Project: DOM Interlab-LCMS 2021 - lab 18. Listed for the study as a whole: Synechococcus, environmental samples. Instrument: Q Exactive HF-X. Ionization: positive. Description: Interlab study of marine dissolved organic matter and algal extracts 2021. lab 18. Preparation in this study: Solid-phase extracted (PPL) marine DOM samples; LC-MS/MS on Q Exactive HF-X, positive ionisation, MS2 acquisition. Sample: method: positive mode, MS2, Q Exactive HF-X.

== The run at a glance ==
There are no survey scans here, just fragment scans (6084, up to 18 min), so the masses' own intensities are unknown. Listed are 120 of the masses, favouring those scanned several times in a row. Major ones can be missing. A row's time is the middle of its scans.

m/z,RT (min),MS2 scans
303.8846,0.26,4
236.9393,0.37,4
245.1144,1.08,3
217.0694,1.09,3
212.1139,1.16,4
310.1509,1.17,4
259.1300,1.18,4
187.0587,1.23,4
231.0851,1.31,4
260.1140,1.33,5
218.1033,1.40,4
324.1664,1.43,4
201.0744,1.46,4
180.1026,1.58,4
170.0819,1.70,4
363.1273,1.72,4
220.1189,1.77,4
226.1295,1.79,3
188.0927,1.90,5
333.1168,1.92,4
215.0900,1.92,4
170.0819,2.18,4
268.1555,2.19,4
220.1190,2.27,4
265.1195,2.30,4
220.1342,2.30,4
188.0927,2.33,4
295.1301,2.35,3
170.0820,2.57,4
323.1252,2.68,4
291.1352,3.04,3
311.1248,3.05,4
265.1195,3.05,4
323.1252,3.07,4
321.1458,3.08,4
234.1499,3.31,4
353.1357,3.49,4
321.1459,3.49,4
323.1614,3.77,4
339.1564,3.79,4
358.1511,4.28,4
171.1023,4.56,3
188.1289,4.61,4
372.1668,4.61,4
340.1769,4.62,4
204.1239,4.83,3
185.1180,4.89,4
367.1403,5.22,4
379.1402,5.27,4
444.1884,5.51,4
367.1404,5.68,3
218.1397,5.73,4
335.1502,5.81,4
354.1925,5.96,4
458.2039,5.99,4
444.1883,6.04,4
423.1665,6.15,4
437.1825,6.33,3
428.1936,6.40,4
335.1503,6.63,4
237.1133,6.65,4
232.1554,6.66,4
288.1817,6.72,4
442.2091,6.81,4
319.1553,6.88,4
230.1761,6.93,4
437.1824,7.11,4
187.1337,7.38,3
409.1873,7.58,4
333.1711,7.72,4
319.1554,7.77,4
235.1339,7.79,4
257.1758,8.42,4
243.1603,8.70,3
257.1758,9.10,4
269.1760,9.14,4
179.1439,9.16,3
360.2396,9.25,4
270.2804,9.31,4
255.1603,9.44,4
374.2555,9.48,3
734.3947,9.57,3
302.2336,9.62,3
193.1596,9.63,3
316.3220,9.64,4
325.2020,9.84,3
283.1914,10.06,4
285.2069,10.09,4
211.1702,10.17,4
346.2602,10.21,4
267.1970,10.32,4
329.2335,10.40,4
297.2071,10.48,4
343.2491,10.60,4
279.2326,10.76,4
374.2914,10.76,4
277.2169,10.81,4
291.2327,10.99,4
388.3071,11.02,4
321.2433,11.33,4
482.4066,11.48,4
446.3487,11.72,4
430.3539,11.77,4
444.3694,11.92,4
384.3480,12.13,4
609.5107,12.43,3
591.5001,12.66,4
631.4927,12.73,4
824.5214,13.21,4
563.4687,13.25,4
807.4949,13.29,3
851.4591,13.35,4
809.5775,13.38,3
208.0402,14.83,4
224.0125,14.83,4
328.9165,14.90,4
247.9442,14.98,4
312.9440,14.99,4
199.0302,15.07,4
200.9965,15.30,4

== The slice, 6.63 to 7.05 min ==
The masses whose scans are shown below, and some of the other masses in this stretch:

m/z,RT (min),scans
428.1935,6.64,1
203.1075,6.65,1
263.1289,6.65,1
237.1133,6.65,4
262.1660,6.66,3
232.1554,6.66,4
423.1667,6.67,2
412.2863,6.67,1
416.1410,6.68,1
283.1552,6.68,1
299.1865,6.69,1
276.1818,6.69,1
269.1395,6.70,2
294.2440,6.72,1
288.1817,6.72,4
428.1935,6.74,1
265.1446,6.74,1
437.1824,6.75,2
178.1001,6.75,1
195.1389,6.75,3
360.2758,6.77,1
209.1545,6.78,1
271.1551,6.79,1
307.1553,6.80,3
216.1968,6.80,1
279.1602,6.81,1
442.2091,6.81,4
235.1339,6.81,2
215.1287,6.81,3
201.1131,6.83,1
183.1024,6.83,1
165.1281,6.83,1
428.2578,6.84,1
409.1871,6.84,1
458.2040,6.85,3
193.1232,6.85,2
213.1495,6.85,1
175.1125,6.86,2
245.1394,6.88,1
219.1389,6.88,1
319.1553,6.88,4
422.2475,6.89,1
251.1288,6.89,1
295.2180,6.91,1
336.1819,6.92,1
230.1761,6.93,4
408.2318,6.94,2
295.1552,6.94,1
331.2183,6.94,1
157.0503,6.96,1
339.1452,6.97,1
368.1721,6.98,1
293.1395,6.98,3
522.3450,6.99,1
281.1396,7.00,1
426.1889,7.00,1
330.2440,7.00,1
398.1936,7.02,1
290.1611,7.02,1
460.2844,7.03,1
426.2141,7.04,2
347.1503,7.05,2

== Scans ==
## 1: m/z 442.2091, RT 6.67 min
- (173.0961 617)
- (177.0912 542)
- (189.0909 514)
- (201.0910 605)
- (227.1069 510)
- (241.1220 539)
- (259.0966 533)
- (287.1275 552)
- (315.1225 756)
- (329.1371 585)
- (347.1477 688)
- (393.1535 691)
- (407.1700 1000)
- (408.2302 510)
Best ion formula, uncertain: C21H32NO9+.
Fragment ions: 407.1700 = C21H27O8+ loss of H2O + NH3; 315.1225 = C18H19O5+; 241.1220 = C16H17O2+; 227.1069 = C15H15O2+; 201.0910 = C13H13O2+; 189.0909 = C12H13O2+; 177.0912 = C11H13O2+; 173.0961 = C12H13O+

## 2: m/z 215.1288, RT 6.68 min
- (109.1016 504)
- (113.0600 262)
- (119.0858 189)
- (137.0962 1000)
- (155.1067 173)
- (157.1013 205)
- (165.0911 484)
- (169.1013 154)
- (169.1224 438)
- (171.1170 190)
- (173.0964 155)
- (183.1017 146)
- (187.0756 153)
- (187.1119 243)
C11H19O4+; most likely C11H18O4 as [M+H]+. No structure assigned.
Fragment ions: 183.1017 = C10H15O3+ loss of CH4O; 169.1224 = C10H17O2+ loss of CH2O2; 165.0911 = C10H13O2+; 155.1067 = C9H15O2+ loss of C2H4O2; 137.0962 = C9H13O+ loss of C2H6O3; 119.0858 = C9H11+; 113.0600 = C6H9O2+; 109.1016 = C8H13+

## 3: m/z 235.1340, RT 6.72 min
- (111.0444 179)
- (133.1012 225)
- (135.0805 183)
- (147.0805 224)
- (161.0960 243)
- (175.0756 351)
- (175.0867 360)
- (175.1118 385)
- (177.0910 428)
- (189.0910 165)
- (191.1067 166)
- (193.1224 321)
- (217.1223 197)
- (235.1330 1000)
C14H19O3+; most likely C14H18O3 as [M+H]+. No structure assigned.
Fragment ions: 235.1330 = precursor; 217.1223 = C14H17O2+ loss of H2O; 193.1224 = C12H17O2+ loss of C2H2O; 191.1067 = C12H15O2+ loss of C2H4O; 189.0910 = C12H13O2+ loss of C2H6O; 177.0910 = C11H13O2+ loss of C3H6O; 175.1118 = C12H15O+ loss of C2H4O2; 175.0756 = C11H11O2+ loss of C3H8O; 161.0960 = C11H13O+ loss of C3H6O2; 147.0805 = C10H11O+ loss of C4H8O2; 135.0805 = C9H11O+; 133.1012 = C10H13+; 111.0444 = C6H7O2+

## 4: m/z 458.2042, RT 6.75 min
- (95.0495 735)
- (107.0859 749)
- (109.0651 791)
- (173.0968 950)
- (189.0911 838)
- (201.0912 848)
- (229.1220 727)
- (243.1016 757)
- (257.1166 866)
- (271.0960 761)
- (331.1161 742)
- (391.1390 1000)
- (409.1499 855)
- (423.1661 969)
Best ion formula, uncertain: C21H32NO10+.
Fragment ions: 423.1661 = C21H27O9+ loss of H2O + NH3; 409.1499 = C20H25O9+; 391.1390 = C20H23O8+; 243.1016 = C15H15O3+; 229.1220 = C15H17O2+; 201.0912 = C13H13O2+; 189.0911 = C12H13O2+; 173.0968 = C12H13O+; 109.0651 = C7H9O+; 107.0859 = C8H11+; 95.0495 = C6H7O+

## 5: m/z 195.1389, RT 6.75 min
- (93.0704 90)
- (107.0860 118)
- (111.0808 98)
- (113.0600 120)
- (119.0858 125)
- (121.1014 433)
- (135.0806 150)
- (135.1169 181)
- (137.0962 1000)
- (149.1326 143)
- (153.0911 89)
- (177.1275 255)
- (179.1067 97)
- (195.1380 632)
Ion formula C12H19O2+; adduct and structure open.
Fragment ions: 195.1380 = precursor; 179.1067 = C11H15O2+ loss of CH4; 177.1275 = C12H17O+ loss of H2O; 153.0911 = C9H13O2+ loss of C3H6; 149.1326 = C11H17+ loss of CH2O2; 137.0962 = C9H13O+ loss of C3H6O; 135.1169 = C10H15+ loss of C2H4O2; 135.0806 = C9H11O+ loss of C3H8O; 121.1014 = C9H13+ loss of C3H6O2; 119.0858 = C9H11+ loss of C3H8O2; 113.0600 = C6H9O2+ loss of C6H10; 111.0808 = C7H11O+ loss of C5H8O; 107.0860 = C8H11+ loss of C4H8O2; 93.0704 = C7H9+

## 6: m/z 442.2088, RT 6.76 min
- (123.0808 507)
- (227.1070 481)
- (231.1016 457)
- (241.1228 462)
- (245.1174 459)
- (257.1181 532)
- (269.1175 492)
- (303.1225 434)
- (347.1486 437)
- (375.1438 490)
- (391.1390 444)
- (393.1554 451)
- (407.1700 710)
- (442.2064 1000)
Best ion formula, uncertain: C21H32NO9+.
Fragment ions: 442.2064 = precursor; 407.1700 = C21H27O8+ loss of H2O + NH3; 393.1554 = C20H25O8+; 375.1438 = C20H23O7+; 347.1486 = C19H23O6+; 245.1174 = C15H17O3+; 241.1228 = C16H17O2+; 231.1016 = C14H15O3+; 227.1070 = C15H15O2+; 123.0808 = C8H11O+

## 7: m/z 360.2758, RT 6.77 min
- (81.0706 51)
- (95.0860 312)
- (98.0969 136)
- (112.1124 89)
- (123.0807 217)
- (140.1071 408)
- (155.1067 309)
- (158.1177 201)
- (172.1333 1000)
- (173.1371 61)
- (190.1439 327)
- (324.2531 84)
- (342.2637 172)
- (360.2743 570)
C19H38NO5+; most likely C19H37NO5 as [M+H]+. No structure assigned.
Fragment ions: 360.2743 = precursor; 342.2637 = C19H36NO4+ loss of H2O; 324.2531 = C19H34NO3+ loss of 2 H2O; 190.1439 = C9H20NO3+; 172.1333 = C9H18NO2+; 158.1177 = C8H16NO2+; 155.1067 = C9H15O2+; 140.1071 = C8H14NO+; 123.0807 = C8H11O+; 112.1124 = C7H14N+; 98.0969 = C6H12N+; 95.0860 = C7H11+; 81.0706 = C6H9+

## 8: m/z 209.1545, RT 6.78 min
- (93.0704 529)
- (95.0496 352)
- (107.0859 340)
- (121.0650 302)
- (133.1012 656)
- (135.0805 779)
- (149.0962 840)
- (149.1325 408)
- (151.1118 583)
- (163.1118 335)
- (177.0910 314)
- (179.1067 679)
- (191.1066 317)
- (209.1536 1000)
Ion formula C13H21O2+; adduct and structure open.
Fragment ions: 209.1536 = precursor; 179.1067 = C11H15O2+ loss of C2H6; 163.1118 = C11H15O+ loss of C2H6O; 151.1118 = C10H15O+ loss of C3H6O; 149.1325 = C11H17+ loss of C2H4O2; 149.0962 = C10H13O+ loss of C3H8O; 135.0805 = C9H11O+ loss of C4H10O; 133.1012 = C10H13+ loss of C3H8O2; 121.0650 = C8H9O+ loss of C5H12O; 107.0859 = C8H11+; 95.0496 = C6H7O+; 93.0704 = C7H9+

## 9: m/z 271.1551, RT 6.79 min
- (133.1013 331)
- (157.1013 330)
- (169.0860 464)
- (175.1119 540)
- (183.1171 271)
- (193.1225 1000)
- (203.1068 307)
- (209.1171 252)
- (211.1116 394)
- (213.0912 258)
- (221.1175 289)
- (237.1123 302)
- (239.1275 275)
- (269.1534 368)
C14H23O5+; most likely C14H22O5 as [M+H]+. No structure assigned.
Fragment ions: 239.1275 = C13H19O4+ loss of CH4O; 237.1123 = C13H17O4+; 221.1175 = C13H17O3+; 209.1171 = C12H17O3+ loss of C2H6O2; 203.1068 = C13H15O2+; 193.1225 = C12H17O2+ loss of C2H6O3; 175.1119 = C12H15O+; 169.0860 = C9H13O3+; 157.1013 = C12H13+; 133.1013 = C10H13+

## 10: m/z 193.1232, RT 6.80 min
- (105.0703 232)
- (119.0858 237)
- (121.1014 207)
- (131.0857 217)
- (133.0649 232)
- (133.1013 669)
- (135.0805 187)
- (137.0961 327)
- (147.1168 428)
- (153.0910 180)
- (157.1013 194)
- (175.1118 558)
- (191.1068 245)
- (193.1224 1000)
Ion formula C12H17O2+; adduct and structure open.
Fragment ions: 193.1224 = precursor; 175.1118 = C12H15O+ loss of H2O; 157.1013 = C12H13+ loss of 2 H2O; 153.0910 = C9H13O2+ loss of C3H4; 147.1168 = C11H15+ loss of CH2O2; 137.0961 = C9H13O+ loss of C3H4O; 135.0805 = C9H11O+ loss of C3H6O; 133.1013 = C10H13+ loss of C2H4O2; 133.0649 = C9H9O+ loss of C3H8O; 131.0857 = C10H11+ loss of C2H6O2; 121.1014 = C9H13+ loss of C3H4O2; 119.0858 = C9H11+ loss of C3H6O2; 105.0703 = C8H9+ loss of C4H8O2

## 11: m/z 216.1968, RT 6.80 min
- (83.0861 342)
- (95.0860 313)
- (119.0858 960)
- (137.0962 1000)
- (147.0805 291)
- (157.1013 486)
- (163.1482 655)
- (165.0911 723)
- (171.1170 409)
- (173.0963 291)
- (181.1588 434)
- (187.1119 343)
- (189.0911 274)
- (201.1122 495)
Best ion formula, uncertain: C12H26NO2+. Much of the strong signal is not assigned to this ion.

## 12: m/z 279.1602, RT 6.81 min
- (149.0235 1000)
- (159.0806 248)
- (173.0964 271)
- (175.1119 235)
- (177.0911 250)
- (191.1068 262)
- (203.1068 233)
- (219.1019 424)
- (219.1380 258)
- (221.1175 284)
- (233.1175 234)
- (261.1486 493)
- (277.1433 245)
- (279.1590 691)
C16H23O4+; most likely C16H22O4 as [M+H]+. No structure assigned.
Chance of each structure for C16H22O4 [M+H]+: Dibutyl phthalate, CCCCOC(=O)c1ccccc1C(=O)OCCCC, p=0.15; 5,7-dimethoxy-8-(1-methoxyethyl)-2,2-dimethylchromene, COc1cc(OC)c(C(C)OC)c2c1C=CC(C)(C)O2, p=0.04; Alpiniaterpene A, C=C1CCC(C(C)C(=O)O)C2C=C(C(=O)OC)CCC12, p=0.04; other, p=0.77
Fragment ions: 279.1590 = precursor; 261.1486 = C16H21O3+ loss of H2O; 233.1175 = C14H17O3+ loss of C2H6O; 221.1175 = C13H17O3+ loss of C3H6O; 219.1380 = C14H19O2+ loss of C2H4O2; 219.1019 = C13H15O3+ loss of C3H8O; 203.1068 = C13H15O2+ loss of C3H8O2; 191.1068 = C12H15O2+ loss of C4H8O2; 177.0911 = C11H13O2+; 175.1119 = C12H15O+; 173.0964 = C12H13O+; 159.0806 = C11H11O+; 149.0235 = C8H5O3+

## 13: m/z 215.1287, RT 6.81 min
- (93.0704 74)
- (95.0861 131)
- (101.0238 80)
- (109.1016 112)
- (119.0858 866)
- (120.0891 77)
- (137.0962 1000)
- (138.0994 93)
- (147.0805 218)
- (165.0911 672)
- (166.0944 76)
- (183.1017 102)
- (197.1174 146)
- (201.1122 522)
Ion formula C11H19O4+; adduct and structure open.
Fragment ions: 201.1122 = C10H17O4+ loss of CH2; 197.1174 = C11H17O3+ loss of H2O; 183.1017 = C10H15O3+ loss of CH4O; 165.0911 = C10H13O2+; 147.0805 = C10H11O+; 137.0962 = C9H13O+ loss of C2H6O3; 119.0858 = C9H11+; 109.1016 = C8H13+; 101.0238 = C4H5O3+; 95.0861 = C7H11+; 93.0704 = C7H9+

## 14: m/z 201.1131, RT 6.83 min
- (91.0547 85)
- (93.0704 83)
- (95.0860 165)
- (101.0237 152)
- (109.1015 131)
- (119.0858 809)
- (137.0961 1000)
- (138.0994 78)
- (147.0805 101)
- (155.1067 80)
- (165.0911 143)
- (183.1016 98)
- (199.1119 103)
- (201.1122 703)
Ion formula C10H17O4+; adduct and structure open.
Fragment ions: 201.1122 = precursor; 183.1016 = C10H15O3+ loss of H2O; 165.0911 = C10H13O2+ loss of 2 H2O; 155.1067 = C9H15O2+ loss of CH2O2; 147.0805 = C10H11O+ loss of 3 H2O; 137.0961 = C9H13O+ loss of CH2O2 + H2O; 119.0858 = C9H11+; 109.1015 = C8H13+ loss of C2H4O4; 101.0237 = C4H5O3+; 95.0860 = C7H11+; 93.0704 = C7H9+; 91.0547 = C7H7+

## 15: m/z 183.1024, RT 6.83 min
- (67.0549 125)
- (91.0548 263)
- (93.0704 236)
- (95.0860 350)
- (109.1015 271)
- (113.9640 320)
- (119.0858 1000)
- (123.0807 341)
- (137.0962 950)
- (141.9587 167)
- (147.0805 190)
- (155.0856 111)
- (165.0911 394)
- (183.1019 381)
Ion formula C10H15O3+; adduct and structure open.
Fragment ions: 183.1019 = precursor; 165.0911 = C10H13O2+ loss of H2O; 147.0805 = C10H11O+ loss of 2 H2O; 137.0962 = C9H13O+ loss of CH2O2; 123.0807 = C8H11O+ loss of C2H4O2; 119.0858 = C9H11+ loss of CH2O2 + H2O; 109.1015 = C8H13+ loss of C2H2O3; 95.0860 = C7H11+ loss of C3H4O3; 93.0704 = C7H9+ loss of C3H6O3; 91.0548 = C7H7+ loss of C3H8O3; 67.0549 = C5H7+

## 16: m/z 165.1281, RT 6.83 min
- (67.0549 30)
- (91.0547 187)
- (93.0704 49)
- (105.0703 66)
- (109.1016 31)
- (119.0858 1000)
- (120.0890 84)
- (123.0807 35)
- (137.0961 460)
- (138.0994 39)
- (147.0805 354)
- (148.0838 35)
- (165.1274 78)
Ion formula C11H17O+; adduct and structure open.
Fragment ions: 165.1274 = precursor; 137.0961 = C9H13O+ loss of C2H4; 119.0858 = C9H11+ loss of C2H6O; 105.0703 = C8H9+ loss of C3H8O; 93.0704 = C7H9+ loss of C4H8O; 91.0547 = C7H7+ loss of C4H10O

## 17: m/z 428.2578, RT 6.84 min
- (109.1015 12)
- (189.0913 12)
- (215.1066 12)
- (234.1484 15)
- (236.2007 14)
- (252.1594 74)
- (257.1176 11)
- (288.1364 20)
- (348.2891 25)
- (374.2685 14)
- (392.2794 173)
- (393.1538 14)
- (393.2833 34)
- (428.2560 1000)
Losses from the precursor: HCl to 392.2794. By mass alone: 109.1015 C8H13+.

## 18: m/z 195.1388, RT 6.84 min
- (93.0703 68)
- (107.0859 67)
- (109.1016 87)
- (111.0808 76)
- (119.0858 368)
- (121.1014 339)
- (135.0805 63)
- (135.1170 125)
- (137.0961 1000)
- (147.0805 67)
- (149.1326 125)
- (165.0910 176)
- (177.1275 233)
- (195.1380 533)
Ion formula C12H19O2+; adduct and structure open.
Fragment ions: 195.1380 = precursor; 177.1275 = C12H17O+ loss of H2O; 165.0910 = C10H13O2+ loss of C2H6; 149.1326 = C11H17+ loss of CH2O2; 147.0805 = C10H11O+; 137.0961 = C9H13O+ loss of C3H6O; 135.1170 = C10H15+ loss of C2H4O2; 135.0805 = C9H11O+ loss of C3H8O; 121.1014 = C9H13+ loss of C3H6O2; 119.0858 = C9H11+ loss of C3H8O2; 111.0808 = C7H11O+ loss of C5H8O; 109.1016 = C8H13+ loss of C4H6O2; 107.0859 = C8H11+ loss of C4H8O2; 93.0703 = C7H9+

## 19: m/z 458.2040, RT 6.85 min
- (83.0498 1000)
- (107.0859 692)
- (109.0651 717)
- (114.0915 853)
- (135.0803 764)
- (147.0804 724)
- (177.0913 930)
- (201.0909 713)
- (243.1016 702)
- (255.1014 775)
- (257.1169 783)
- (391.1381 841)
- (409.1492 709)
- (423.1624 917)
Best ion formula, uncertain: C21H32NO10+.
Fragment ions: 409.1492 = C20H25O9+; 391.1381 = C20H23O8+; 243.1016 = C15H15O3+; 201.0909 = C13H13O2+; 177.0913 = C11H13O2+; 147.0804 = C10H11O+; 135.0803 = C9H11O+; 114.0915 = C6H12NO+; 109.0651 = C7H9O+; 107.0859 = C8H11+; 83.0498 = C5H7O+

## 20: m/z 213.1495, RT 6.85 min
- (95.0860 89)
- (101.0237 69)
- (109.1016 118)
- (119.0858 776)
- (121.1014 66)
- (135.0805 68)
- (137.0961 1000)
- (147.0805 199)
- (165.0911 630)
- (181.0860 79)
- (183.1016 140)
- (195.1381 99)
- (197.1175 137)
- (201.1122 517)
Ion formula C12H21O3+; adduct and structure open.
Fragment ions: 197.1175 = C11H17O3+ loss of CH4; 195.1381 = C12H19O2+ loss of H2O; 183.1016 = C10H15O3+ loss of C2H6; 165.0911 = C10H13O2+; 147.0805 = C10H11O+; 137.0961 = C9H13O+ loss of C3H8O2; 135.0805 = C9H11O+; 121.1014 = C9H13+ loss of C3H8O3; 119.0858 = C9H11+; 109.1016 = C8H13+; 101.0237 = C4H5O3+; 95.0860 = C7H11+

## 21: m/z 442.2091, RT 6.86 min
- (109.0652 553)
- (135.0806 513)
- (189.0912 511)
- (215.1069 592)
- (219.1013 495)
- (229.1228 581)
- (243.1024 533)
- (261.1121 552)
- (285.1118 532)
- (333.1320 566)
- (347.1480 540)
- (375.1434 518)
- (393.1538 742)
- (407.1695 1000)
Best ion formula, uncertain: C21H32NO9+.
Fragment ions: 407.1695 = C21H27O8+ loss of H2O + NH3; 393.1538 = C20H25O8+; 375.1434 = C20H23O7+; 261.1121 = C15H17O4+; 243.1024 = C15H15O3+; 229.1228 = C15H17O2+; 219.1013 = C13H15O3+; 215.1069 = C14H15O2+; 189.0912 = C12H13O2+; 135.0806 = C9H11O+; 109.0652 = C7H9O+

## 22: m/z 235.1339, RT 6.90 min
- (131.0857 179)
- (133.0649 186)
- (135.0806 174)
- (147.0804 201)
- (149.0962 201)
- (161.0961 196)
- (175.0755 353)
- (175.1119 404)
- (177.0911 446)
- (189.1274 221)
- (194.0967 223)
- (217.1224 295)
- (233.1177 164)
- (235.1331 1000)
Ion formula C14H19O3+; adduct and structure open.
Fragment ions: 235.1331 = precursor; 217.1224 = C14H17O2+ loss of H2O; 189.1274 = C13H17O+ loss of CH2O2; 177.0911 = C11H13O2+ loss of C3H6O; 175.1119 = C12H15O+ loss of C2H4O2; 175.0755 = C11H11O2+ loss of C3H8O; 161.0961 = C11H13O+ loss of C3H6O2; 149.0962 = C10H13O+ loss of C4H6O2; 147.0804 = C10H11O+ loss of C4H8O2; 135.0806 = C9H11O+; 133.0649 = C9H9O+; 131.0857 = C10H11+

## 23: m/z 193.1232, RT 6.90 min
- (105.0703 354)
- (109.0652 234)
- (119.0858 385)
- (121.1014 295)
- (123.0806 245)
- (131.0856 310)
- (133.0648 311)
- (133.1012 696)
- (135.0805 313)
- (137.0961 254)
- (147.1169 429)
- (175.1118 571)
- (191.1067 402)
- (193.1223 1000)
Ion formula C12H17O2+; adduct and structure open.
Fragment ions: 193.1223 = precursor; 175.1118 = C12H15O+ loss of H2O; 147.1169 = C11H15+ loss of CH2O2; 137.0961 = C9H13O+ loss of C3H4O; 135.0805 = C9H11O+ loss of C3H6O; 133.1012 = C10H13+ loss of C2H4O2; 133.0648 = C9H9O+ loss of C3H8O; 131.0856 = C10H11+ loss of C2H6O2; 123.0806 = C8H11O+ loss of C4H6O; 121.1014 = C9H13+ loss of C3H4O2; 119.0858 = C9H11+ loss of C3H6O2; 109.0652 = C7H9O+ loss of C5H8O; 105.0703 = C8H9+ loss of C4H8O2

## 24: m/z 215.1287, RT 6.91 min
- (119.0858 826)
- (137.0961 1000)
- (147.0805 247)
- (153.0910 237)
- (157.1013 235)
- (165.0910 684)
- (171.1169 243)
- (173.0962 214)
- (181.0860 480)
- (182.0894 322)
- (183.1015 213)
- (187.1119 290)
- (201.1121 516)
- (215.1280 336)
Ion formula C11H19O4+; adduct and structure open.
Fragment ions: 215.1280 = precursor; 201.1121 = C10H17O4+ loss of CH2; 183.1015 = C10H15O3+ loss of CH4O; 181.0860 = C10H13O3+; 165.0910 = C10H13O2+; 153.0910 = C9H13O2+ loss of C2H6O2; 147.0805 = C10H11O+; 137.0961 = C9H13O+ loss of C2H6O3; 119.0858 = C9H11+

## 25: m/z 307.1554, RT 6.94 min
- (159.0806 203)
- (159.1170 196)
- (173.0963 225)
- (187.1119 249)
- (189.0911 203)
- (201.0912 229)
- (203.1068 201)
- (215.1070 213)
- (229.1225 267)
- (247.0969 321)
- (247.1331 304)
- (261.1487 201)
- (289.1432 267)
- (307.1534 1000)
Ion formula C17H23O5+; adduct and structure open.
Fragment ions: 307.1534 = precursor; 289.1432 = C17H21O4+ loss of H2O; 261.1487 = C16H21O3+ loss of CH2O2; 247.1331 = C15H19O3+ loss of C2H4O2; 247.0969 = C14H15O4+ loss of C3H8O; 229.1225 = C15H17O2+ loss of C2H6O3; 215.1070 = C14H15O2+ loss of C3H8O3; 203.1068 = C13H15O2+; 201.0912 = C13H13O2+; 189.0911 = C12H13O2+; 187.1119 = C13H15O+; 173.0963 = C12H13O+; 159.1170 = C12H15+; 159.0806 = C11H11O+

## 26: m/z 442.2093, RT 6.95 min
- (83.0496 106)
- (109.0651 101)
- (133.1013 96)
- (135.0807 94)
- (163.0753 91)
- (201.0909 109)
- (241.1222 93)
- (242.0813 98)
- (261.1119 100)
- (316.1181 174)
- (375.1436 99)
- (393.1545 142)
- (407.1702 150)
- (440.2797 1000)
Best ion formula, uncertain: C21H32NO9+.

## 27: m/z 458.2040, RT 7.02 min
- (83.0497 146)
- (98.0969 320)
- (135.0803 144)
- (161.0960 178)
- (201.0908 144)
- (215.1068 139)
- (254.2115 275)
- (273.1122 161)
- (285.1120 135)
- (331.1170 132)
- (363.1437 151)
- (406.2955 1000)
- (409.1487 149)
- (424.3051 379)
Best ion formula, uncertain: C21H32NO10+.
Fragment ions: 409.1487 = C20H25O9+; 363.1437 = C19H23O7+; 331.1170 = C18H19O6+; 254.2115 = C15H28NO2+; 215.1068 = C14H15O2+; 201.0908 = C13H13O2+; 161.0960 = C11H13O+; 135.0803 = C9H11O+; 83.0497 = C5H7O+

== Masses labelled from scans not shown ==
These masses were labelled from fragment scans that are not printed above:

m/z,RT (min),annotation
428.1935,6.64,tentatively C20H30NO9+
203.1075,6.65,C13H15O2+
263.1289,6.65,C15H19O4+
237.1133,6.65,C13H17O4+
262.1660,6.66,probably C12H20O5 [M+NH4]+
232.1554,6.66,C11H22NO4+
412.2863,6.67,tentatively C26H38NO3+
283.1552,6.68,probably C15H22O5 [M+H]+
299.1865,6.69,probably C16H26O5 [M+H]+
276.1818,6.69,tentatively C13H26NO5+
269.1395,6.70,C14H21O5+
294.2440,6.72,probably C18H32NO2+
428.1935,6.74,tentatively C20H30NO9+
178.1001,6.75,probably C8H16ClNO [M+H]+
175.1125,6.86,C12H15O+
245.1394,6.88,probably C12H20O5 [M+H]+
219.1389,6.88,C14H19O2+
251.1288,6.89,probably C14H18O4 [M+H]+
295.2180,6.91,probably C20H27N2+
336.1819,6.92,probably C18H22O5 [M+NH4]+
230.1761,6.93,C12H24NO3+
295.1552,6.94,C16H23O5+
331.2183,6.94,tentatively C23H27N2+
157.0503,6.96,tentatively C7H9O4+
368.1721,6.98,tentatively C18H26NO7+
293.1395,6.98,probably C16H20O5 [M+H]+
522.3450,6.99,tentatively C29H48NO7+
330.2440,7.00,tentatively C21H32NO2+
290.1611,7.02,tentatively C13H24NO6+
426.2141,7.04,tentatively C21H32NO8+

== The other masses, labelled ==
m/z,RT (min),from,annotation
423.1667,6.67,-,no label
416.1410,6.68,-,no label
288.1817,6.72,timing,probably [M+NH4]+ of the molecule that gives 271.1551 (C14H22O5)
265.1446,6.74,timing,probably [M+H-H2O]+ of the molecule that gives 283.1552 (C15H22O5)
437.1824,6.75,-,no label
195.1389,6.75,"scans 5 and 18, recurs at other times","C12H19O2+ (perhaps background, or a peak's tail)"
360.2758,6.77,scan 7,probably C19H37NO5 [M+H]+
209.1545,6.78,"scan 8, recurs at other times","C13H21O2+ (perhaps background, or a peak's tail)"
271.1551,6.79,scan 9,probably C14H22O5 [M+H]+
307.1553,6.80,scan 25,C17H23O5+
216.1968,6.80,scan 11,tentatively C12H26NO2+ (the spectrum may be mixed)
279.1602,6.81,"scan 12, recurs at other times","probably C16H22O4 [M+H]+ (perhaps background, or a peak's tail)"
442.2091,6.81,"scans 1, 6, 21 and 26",tentatively C21H32NO9+
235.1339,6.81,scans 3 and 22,probably C14H18O3 [M+H]+
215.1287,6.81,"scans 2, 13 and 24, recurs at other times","probably C11H18O4 [M+H]+ (perhaps background, or a peak's tail)"
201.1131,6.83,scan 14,C10H17O4+
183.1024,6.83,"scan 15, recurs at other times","C10H15O3+ (perhaps background, or a peak's tail)"
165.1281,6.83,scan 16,C11H17O+
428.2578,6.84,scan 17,no label
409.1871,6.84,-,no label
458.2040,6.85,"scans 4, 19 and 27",tentatively C21H32NO10+
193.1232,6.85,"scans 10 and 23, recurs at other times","C12H17O2+ (perhaps background, or a peak's tail)"
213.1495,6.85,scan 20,C12H21O3+
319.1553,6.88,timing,probably [M+H]+ of the molecule that gives 336.1819 (C18H22O5)
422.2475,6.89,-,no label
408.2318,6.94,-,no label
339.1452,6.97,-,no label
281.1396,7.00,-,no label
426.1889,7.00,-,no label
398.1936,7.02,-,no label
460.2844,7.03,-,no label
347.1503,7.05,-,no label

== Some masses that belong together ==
- At 6.68 min, 2 masses probably come from one molecule, C15H22O5: 283.1552 [M+H]+ and 265.1446 [M+H-H2O]+.
- At 6.79 min, 2 masses probably come from one molecule, C14H22O5: 271.1551 [M+H]+ and 288.1817 [M+NH4]+.
- At 6.92 min, 2 masses probably come from one molecule, C18H22O5: 336.1819 [M+NH4]+ and 319.1553 [M+H]+.